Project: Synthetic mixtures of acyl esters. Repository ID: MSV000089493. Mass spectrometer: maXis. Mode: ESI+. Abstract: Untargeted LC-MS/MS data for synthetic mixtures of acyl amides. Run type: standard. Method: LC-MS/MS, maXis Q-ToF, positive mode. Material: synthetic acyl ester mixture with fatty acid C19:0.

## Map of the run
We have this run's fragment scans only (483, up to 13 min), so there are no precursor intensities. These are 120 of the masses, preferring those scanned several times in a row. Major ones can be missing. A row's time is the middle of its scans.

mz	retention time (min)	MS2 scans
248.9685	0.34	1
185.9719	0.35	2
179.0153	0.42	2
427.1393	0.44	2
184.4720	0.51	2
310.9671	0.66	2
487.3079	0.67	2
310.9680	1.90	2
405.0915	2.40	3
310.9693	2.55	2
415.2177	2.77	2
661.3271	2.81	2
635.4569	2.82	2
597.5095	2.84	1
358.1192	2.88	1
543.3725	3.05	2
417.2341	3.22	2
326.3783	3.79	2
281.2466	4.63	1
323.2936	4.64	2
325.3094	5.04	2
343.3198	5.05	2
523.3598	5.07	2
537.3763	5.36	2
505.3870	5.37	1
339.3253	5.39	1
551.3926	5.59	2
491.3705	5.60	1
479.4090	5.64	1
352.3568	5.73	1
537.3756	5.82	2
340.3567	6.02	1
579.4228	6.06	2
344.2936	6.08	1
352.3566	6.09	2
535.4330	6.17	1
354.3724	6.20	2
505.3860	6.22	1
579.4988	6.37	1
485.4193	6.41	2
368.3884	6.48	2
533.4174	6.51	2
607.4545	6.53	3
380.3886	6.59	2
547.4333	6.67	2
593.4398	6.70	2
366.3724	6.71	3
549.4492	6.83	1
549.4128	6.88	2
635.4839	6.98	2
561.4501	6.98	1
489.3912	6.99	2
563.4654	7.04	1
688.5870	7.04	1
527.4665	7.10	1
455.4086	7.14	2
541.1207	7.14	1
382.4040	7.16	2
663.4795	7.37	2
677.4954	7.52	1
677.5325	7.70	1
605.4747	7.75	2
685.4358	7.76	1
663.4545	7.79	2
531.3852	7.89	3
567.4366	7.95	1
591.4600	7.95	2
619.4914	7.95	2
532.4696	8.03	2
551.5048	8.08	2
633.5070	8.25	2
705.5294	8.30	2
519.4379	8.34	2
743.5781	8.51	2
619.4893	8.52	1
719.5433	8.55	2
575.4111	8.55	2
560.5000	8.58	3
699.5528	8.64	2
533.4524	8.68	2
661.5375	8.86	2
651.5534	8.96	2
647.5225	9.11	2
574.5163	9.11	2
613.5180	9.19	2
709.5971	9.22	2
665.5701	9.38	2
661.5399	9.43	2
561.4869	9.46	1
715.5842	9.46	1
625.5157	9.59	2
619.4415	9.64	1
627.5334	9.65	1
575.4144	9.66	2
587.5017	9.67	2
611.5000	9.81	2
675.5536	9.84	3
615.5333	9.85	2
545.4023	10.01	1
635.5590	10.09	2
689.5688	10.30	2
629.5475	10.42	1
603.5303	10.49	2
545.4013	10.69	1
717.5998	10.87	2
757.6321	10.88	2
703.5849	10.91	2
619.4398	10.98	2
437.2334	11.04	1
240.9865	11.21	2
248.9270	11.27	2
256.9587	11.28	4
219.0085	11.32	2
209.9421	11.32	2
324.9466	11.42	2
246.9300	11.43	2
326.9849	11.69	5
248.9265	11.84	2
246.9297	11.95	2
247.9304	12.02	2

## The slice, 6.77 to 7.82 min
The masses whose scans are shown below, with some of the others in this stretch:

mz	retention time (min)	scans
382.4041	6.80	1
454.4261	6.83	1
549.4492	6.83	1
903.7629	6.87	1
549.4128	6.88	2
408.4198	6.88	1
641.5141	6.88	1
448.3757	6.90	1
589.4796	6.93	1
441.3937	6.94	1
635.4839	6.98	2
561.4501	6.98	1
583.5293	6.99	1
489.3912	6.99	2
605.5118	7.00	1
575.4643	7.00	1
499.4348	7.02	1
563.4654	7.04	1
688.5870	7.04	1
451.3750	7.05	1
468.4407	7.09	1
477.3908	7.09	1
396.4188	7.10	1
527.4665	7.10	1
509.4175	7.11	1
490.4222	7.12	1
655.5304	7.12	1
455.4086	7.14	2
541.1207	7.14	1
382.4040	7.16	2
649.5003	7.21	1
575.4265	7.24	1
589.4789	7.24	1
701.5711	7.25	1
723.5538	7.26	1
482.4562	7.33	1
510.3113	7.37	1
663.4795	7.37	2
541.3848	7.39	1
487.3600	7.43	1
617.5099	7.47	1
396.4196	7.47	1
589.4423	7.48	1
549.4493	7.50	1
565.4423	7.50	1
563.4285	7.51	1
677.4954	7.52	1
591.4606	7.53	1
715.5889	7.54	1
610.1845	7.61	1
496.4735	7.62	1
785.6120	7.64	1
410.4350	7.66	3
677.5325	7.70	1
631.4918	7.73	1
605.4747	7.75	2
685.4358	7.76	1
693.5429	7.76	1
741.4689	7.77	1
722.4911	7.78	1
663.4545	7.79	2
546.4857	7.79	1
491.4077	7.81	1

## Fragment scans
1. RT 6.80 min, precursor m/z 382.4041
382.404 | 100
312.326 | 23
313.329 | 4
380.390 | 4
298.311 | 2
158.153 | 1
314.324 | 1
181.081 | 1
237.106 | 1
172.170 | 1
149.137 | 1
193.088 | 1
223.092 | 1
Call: Likely amylamine-C20:0, CCCCCCCCCCCCCCCCCCCC(=O)NCCCCC or a close isomer (C25H51NO, [M+H]+). Estimated probability 0.82. Class: Fatty Acyls.
Peaks:
  158.153 C9H20NO+
  298.311 C19H40NO+ loss of C6H12
  312.326 C20H42NO+ loss of C5H10
  382.404 C25H52NO+ precursor
Ranked candidates for C25H51NO [M+H]+:
  amylamine-C20:0, CCCCCCCCCCCCCCCCCCCC(=O)NCCCCC: 23%
  CCCCCCCCCCCCCCCCCCCC(=O)NCC(C)CC (in silico): 5%
  CCCCCCCCCCCCCCCCCCCC(=O)NCCC(C)C (in silico): 3%
  not listed: 69%

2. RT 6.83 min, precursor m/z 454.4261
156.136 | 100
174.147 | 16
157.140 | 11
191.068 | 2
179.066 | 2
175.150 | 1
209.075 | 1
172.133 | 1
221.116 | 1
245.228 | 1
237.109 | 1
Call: Tentative composition C28H56NO3+. Much of the strong signal is not assigned to this ion.

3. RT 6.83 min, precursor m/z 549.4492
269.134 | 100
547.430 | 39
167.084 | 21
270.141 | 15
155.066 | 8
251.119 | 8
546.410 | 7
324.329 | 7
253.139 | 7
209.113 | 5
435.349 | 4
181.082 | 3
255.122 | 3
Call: Formula candidates: C29H61N2O7+, score 0.15. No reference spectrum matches.

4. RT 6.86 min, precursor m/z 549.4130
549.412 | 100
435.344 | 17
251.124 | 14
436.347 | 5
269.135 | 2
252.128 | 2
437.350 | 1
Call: Tentative composition C31H58NaO6+. A better scan would help confirm this. Estimated probability 0.75.
Peaks:
  251.124 C12H20NaO4+
  269.135 C12H22NaO5+
  549.412 C31H58NaO6+ precursor
Ranked candidates for C31H58O6 [M+Na]+:
  CCCCCCCCC(=O)OCC(CC)(COC(=O)CCCCCC)COC(=O)CCCCCCCC: 18%
  not listed: 82%

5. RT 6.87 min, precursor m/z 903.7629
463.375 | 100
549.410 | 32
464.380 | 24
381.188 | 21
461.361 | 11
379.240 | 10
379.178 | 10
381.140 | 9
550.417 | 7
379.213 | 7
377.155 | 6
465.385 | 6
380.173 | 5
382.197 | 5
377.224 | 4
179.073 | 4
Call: Likely 3-hydroxy palmitic acid-C11:0, CCCCCCCCCCCCCC(CC(=O)O)OC(=O)CCCCCCCCCC or a close isomer (C27H52O4, [2M+Na]+). This ion alone may not settle the call. Estimated probability 0.78.
Peaks:
  381.188 C18H30NaO7+
  463.375 C27H52NaO4+
  549.410 C31H58NaO6+

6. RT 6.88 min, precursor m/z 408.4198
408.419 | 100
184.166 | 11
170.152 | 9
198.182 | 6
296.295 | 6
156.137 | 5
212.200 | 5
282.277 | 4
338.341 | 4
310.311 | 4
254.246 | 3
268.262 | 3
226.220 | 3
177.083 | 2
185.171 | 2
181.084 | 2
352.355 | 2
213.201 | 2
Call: Tentative composition C27H54NO+. A better scan would help confirm this.

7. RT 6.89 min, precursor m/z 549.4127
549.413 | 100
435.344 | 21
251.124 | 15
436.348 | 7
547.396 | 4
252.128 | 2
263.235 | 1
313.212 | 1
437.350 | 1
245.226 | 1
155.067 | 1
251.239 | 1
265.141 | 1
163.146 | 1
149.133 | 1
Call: Ion C31H58NaO6+, likely [M+Na]+ of C31H58O6; structure open. A better scan would help confirm this. Estimated probability 0.79.
Peaks:
  155.067 C6H12NaO3+
  245.226 C18H29+
  251.124 C12H20NaO4+
  263.235 C16H32NaO+
  435.344 C25H48NaO4+ loss of C6H10O2
  549.413 C31H58NaO6+ precursor

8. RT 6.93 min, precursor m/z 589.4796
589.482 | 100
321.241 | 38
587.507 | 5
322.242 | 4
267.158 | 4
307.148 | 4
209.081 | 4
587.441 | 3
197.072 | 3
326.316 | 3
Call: Tentative composition C35H66NaO5+. A better scan would help confirm this. Estimated probability 0.70.
Peaks:
  267.158 C15H23O4+
  589.482 C35H66NaO5+ precursor

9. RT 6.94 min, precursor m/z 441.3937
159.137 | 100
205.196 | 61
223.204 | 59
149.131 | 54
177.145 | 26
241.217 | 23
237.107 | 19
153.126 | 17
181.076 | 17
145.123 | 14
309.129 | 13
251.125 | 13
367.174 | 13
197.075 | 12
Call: Appears at about the same time as scan 5, and together they fit one molecule, C27H52O4, as [2M+Na]+ there and [M+H]+ here. The ion is then C27H53O4+.

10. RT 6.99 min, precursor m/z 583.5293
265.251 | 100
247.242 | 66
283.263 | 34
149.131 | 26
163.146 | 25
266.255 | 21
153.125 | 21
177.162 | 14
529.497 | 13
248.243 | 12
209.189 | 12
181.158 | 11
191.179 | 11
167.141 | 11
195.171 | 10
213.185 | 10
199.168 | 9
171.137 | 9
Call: Ion C36H71O5+, likely [M+H]+ of C36H70O5; structure open. Estimated probability 0.89. Class: Fatty Acyls. A better scan would help confirm this.
Peaks:
  181.158 C12H21O+
  191.179 C14H23+
  209.189 C14H25O+
  213.185 C13H25O2+
  247.242 C18H31+
  265.251 C18H33O+
  283.263 C18H35O2+
  529.497 C36H65O2+ loss of 3 H2O
Ranked candidates for C36H70O5 [M+H]+:
  12-(12-hydroxyoctadecanoyloxy)octadecanoic acid, CCCCCCC(O)CCCCCCCCCCC(=O)OC(CCCCCC)CCCCCCCCCCC(=O)O: 22%
  2-(12-hydroxyoctadecanoyloxy)octadecanoic acid, CCCCCCCCCCCCCCCCC(OC(=O)CCCCCCCCCCC(O)CCCCCC)C(=O)O: 6%
  12-(7-hydroxyoctadecanoyloxy)octadecanoic acid, CCCCCCCCCCCC(O)CCCCCC(=O)OC(CCCCCC)CCCCCCCCCCC(=O)O: 5%
  2-(18-hydroxyoctadecanoyloxy)octadecanoic acid, CCCCCCCCCCCCCCCCC(OC(=O)CCCCCCCCCCCCCCCCCO)C(=O)O: 3%
  not listed: 64%

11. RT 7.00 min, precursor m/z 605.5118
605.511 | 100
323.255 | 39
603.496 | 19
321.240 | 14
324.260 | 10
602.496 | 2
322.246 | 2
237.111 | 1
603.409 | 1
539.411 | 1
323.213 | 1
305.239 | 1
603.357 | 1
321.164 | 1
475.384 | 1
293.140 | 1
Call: Appears at about the same time as scan 10, and the two masses fit one molecule, C36H70O5, as [M+H]+ there and [M+Na]+ here. The ion is then C36H70NaO5+.
Peaks:
  323.255 C18H36NaO3+
  605.511 C36H70NaO5+ precursor

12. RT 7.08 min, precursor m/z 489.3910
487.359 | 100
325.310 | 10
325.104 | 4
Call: Composition C29H54NaO4+; not identified further. This ion alone may not settle the call. Much of the strong signal is not assigned to this ion.

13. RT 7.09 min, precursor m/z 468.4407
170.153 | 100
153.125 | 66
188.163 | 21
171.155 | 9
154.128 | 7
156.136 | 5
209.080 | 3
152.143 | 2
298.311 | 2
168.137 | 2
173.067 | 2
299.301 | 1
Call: Composition C29H58NO3+; not identified further. Estimated probability 0.98. Class: Fatty Acyls. A better scan would help confirm this.
Peaks:
  170.153 C10H20NO+

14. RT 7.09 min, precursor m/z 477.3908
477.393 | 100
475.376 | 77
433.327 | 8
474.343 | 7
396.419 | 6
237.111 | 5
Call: Tentative composition C28H54NaO4+. This ion alone may not settle the call.

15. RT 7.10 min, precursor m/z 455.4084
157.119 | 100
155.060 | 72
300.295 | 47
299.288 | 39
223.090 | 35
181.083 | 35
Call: Tentative composition C28H55O4+. A better scan would help confirm this. Much of the strong signal is not assigned to this ion.

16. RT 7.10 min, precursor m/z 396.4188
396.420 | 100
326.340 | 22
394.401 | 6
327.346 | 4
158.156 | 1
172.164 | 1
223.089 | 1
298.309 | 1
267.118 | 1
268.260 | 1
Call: Composition C26H54NO+; not identified further. A better scan would help confirm this. Estimated probability 0.91.
Peaks:
  326.340 C21H44NO+ loss of C5H10
  396.420 C26H54NO+ precursor

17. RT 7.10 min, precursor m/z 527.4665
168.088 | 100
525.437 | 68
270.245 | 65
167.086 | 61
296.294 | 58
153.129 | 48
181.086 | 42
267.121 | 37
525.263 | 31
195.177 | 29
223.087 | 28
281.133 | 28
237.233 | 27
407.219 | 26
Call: Tentative composition C32H63O5+. A better scan would help confirm this. Much of the strong signal is not assigned to this ion.

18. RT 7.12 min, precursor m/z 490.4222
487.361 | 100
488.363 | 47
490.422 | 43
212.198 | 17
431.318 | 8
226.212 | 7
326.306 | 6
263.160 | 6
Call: Composition C29H57NNaO3+; not identified further. This ion alone may not settle the call. Much of the strong signal is not assigned to this ion.

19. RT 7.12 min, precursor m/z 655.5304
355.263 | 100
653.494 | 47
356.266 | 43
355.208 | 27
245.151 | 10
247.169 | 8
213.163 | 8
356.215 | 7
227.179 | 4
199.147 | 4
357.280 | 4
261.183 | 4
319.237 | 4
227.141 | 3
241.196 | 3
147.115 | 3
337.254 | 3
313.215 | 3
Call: Tentatively CCCCCC=CCC=CCCCCCCCC(=O)OC1CCC2(C)C(CCC3C2CC(O)C2(C)C(C(C)CCC(=O)O)CCC32)C1 or a related isomer (C42H70O5, [M+H]+).

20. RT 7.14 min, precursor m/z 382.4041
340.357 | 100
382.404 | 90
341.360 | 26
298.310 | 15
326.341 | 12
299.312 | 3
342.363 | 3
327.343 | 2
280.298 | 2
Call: Composition C25H52NO+; not identified further. Estimated probability 1.00.
Peaks:
  298.310 C19H40NO+ loss of C6H12
  326.341 C21H44NO+ loss of C4H8
  340.357 C22H46NO+ loss of C3H6
  382.404 C25H52NO+ precursor

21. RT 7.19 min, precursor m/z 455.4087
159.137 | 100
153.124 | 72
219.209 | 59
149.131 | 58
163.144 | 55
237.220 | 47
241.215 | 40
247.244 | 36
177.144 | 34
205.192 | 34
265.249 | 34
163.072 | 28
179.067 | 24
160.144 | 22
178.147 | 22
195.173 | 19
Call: Composition C28H55O4+; not identified further. A better scan would help confirm this.

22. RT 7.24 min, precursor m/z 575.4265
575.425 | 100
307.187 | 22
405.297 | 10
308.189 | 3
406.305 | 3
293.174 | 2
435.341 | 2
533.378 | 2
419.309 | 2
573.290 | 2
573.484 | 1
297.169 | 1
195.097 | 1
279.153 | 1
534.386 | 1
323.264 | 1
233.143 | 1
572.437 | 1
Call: Tentative composition C33H60NaO6+. Estimated probability 0.51.
Peaks:
  293.174 C17H25O4+
  297.169 C16H25O5+
  307.187 C16H28NaO4+
  405.297 C23H42NaO4+ loss of C10H18O2
  533.378 C30H54NaO6+ loss of C3H6
  575.425 C33H60NaO6+ precursor

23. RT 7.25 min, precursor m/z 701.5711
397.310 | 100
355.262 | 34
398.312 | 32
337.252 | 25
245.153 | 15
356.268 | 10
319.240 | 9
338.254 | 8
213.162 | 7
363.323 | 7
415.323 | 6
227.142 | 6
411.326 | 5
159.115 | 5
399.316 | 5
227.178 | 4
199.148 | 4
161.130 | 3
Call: [M+H]+ of C44H76O6: CCCCCCCCC=CCCCCCCCCCC(=O)OC1CCC2(C)C(C1)CC(O)C1C2CC(O)C2(C)C(C(C)CCC(=O)O)CCC12, or an isomer much like it. Estimated probability 0.94. Class: Steroids and steroid derivatives.
Peaks:
  227.142 C16H19O+
  245.153 C16H21O2+
  319.240 C24H31+
  337.252 C24H33O+
  355.262 C24H35O2+
  397.310 C27H41O2+
  411.326 C28H43O2+

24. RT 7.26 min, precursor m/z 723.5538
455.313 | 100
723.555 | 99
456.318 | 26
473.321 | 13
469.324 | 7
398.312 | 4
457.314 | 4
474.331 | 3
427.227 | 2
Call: Appears at about the same time as scan 23, and the two masses fit one molecule, C44H76O6, as [M+H]+ there and [M+Na]+ here. Likely CCCCCCCCC=CCCCCCCCCCC(=O)OC1CCC2(C)C(C1)CC(O)C1C2CC(O)C2(C)C(C(C)CCC(=O)O)CCC12 or a close isomer (C44H76O6, [M+Na]+). Estimated probability 0.88. Class: Steroids and steroid derivatives. This ion alone may not settle the call.
Peaks:
  473.321 C27H46NaO5+
  723.555 C44H76NaO6+ precursor

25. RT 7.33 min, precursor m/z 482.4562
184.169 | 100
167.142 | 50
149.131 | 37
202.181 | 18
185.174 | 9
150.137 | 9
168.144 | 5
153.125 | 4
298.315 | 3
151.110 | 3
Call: Ion C30H60NO3+, likely [M+H]+ of C30H59NO3; structure open. A better scan would help confirm this. Estimated probability 0.73.
Peaks:
  167.142 C11H19O+
  184.169 C11H22NO+

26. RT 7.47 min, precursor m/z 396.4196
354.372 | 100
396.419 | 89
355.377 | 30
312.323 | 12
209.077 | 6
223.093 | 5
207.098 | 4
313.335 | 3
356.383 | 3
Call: Ion C26H54NO+, likely [M+H]+ of C26H53NO; structure open. A better scan would help confirm this. Estimated probability 0.82.
Peaks:
  354.372 C23H48NO+ loss of C3H6
  396.419 C26H54NO+ precursor
Ranked candidates for C26H53NO [M+H]+:
  N,N-dibutyloctadecanamide, CCCCCCCCCCCCCCCCCC(=O)N(CCCC)CCCC: 7%
  N,N-bis(2-methylpropyl)octadecanamide, CCCCCCCCCCCCCCCCCC(=O)N(CC(C)C)CC(C)C: 3%
  not listed: 90%

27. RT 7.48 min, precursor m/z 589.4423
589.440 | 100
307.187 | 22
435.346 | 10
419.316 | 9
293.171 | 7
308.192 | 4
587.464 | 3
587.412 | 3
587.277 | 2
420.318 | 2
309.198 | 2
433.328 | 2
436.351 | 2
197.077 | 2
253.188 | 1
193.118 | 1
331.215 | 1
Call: Ion C34H62NaO6+, likely [M+Na]+ of C34H62O6; structure open. A better scan would help confirm this. Estimated probability 0.70.
Peaks:
  293.171 C15H26NaO4+
  307.187 C16H28NaO4+
  419.316 C26H43O4+
  433.328 C25H46NaO4+ loss of C9H16O2
  435.346 C27H47O4+ loss of C7H15NaO2
  589.440 C34H62NaO6+ precursor

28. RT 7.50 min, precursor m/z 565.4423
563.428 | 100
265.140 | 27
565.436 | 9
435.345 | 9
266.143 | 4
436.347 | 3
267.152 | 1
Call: Formula candidates: C29H61N2O8+, score 0.09. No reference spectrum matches.

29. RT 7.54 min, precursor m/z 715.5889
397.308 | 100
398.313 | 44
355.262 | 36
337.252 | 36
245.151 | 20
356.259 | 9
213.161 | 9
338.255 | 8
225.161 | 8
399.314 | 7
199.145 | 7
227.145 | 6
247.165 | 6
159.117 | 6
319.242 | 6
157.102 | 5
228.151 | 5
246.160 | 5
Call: Ion C45H79O6+, likely [M+H]+ of C45H78O6; structure open. Estimated probability 0.83. Class: Steroids and steroid derivatives.
Peaks:
  157.102 C12H13+
  159.117 C12H15+
  319.242 C24H31+
  337.252 C24H33O+
  355.262 C24H35O2+
  397.308 C27H41O2+
Ranked candidates for C45H78O6 [M+H]+:
  CCCCCCCCC=CCCCCCCCC(=O)OC1CCC2(C)C(C1)CC(O)C1C2CC(O)C2(C)C(C(C)CCC(=O)OC(C)C)CCC12 (in silico): 9%
  CCCCCCCCC=CCCCCCCCC(=O)OC1CC2C(C(O)CC3CC(O)CCC32C)C2CCC(C(C)CCC(=O)OC(C)C)C12C (in silico): 3%
  not listed: 88%

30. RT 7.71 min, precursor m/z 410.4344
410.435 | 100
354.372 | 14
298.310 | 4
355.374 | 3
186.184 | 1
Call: Composition C27H56NO+; not identified further. Estimated probability 0.96.
Peaks:
  298.310 C19H40NO+ loss of C8H16
  354.372 C23H48NO+ loss of C4H8
  410.435 C27H56NO+ precursor
Ranked candidates for C27H55NO [M+H]+:
  N-butyltricosanamide, CCCCCCCCCCCCCCCCCCCCCCC(=O)NCCCC: 10%
  CCCCCCCCCCCCCCCCCCCCCCC(=O)NCC(C)C (in silico): 3%
  not listed: 87%

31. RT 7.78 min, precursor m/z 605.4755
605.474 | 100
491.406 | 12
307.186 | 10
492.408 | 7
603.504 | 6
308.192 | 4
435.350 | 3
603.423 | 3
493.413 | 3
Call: Tentative composition C35H66NaO6+. A better scan would help confirm this.

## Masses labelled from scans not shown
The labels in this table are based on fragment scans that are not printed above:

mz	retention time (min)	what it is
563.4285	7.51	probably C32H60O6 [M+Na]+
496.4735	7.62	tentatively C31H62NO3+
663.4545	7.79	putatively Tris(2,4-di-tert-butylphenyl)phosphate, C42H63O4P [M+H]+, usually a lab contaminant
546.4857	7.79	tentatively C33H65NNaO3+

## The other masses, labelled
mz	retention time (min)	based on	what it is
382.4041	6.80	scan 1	likely amylamine-C20:0 or an isomer, C25H51NO [M+H]+
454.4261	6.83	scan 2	tentatively C28H56NO3+ (the spectrum may be mixed)
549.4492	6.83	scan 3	unknown
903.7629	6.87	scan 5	likely 3-hydroxy palmitic acid-C11:0 or an isomer, C27H52O4 [2M+Na]+
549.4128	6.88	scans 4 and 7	probably C31H58O6 [M+Na]+
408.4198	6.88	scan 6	tentatively C27H54NO+
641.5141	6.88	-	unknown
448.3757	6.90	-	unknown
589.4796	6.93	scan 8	tentatively C35H66NaO5+
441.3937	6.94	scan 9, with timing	probably [M+H]+ of the molecule that gives 903.7629 (likely 3-hydroxy palmitic acid-C11:0 or an isomer)
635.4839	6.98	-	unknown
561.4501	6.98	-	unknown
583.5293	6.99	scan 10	probably C36H70O5 [M+H]+
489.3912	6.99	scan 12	probably C29H54NaO4+ (the spectrum may be mixed)
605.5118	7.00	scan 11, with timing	probably [M+Na]+ of the molecule that gives 583.5293 (C36H70O5)
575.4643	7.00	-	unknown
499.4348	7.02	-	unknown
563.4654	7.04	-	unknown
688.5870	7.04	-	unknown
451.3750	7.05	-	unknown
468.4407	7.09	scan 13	probably C29H58NO3+
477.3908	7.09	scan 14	tentatively C28H54NaO4+
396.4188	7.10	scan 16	probably C26H54NO+
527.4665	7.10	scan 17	tentatively C32H63O5+ (the spectrum may be mixed)
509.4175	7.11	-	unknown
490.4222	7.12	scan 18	probably C29H57NNaO3+ (the spectrum may be mixed)
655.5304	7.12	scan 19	tentatively CCCCCC=CCC=CCCCCCCCC(=O)OC1CCC2(C)C(CCC3C2CC(O)C2(C)C(C(C)CCC(=O)O)CCC32)C1 or an isomer, C42H70O5 [M+H]+
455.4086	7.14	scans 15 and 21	tentatively C28H55O4+ (the spectrum may be mixed)
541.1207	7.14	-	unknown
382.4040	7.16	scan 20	C25H52NO+
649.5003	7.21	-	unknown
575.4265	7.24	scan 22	tentatively C33H60NaO6+
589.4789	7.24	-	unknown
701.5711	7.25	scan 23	CCCCCCCCC=CCCCCCCCCCC(=O)OC1CCC2(C)C(C1)CC(O)C1C2CC(O)C2(C)C(C(C)CCC(=O)O)CCC12 or an isomer, C44H76O6 [M+H]+
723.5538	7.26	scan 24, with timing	probably [M+Na]+ of the molecule that gives 701.5711 (C44H76O6)
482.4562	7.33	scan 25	probably C30H59NO3 [M+H]+
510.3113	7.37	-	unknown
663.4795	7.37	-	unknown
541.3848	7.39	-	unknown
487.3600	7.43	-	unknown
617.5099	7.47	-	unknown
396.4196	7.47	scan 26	probably C26H53NO [M+H]+
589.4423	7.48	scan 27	probably C34H62O6 [M+Na]+
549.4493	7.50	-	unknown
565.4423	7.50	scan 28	unknown
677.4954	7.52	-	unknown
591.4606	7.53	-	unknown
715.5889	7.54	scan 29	probably C45H78O6 [M+H]+
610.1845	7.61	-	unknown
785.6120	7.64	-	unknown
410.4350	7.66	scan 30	C27H56NO+
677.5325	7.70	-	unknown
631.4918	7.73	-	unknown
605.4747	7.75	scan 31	tentatively C35H66NaO6+
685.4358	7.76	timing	probably [M+Na]+ of the molecule that gives 663.4545 (putatively Tris(2,4-di-tert-butylphenyl)phosphate), usually a lab contaminant
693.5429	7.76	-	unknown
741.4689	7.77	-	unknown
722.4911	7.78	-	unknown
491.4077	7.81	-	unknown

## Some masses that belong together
- At 6.87 min, 2 masses probably come from one molecule, likely 3-hydroxy palmitic acid-C11:0 or an isomer (C27H52O4): 903.7629 [2M+Na]+ and 441.3937 [M+H]+.
- At 6.99 min, 2 masses probably come from one molecule, C36H70O5: 583.5293 [M+H]+ and 605.5118 [M+Na]+.
- At 7.25 min, 2 masses probably come from one molecule, CCCCCCCCC=CCCCCCCCCCC(=O)OC1CCC2(C)C(C1)CC(O)C1C2CC(O)C2(C)C(C(C)CCC(=O)O)CCC12 or an isomer (C44H76O6): 701.5711 [M+H]+ and 723.5538 [M+Na]+.
- At 7.79 min, 2 masses probably come from one molecule, putatively Tris(2,4-di-tert-butylphenyl)phosphate (C42H63O4P), usually a lab contaminant: 663.4545 [M+H]+ and 685.4358 [M+Na]+.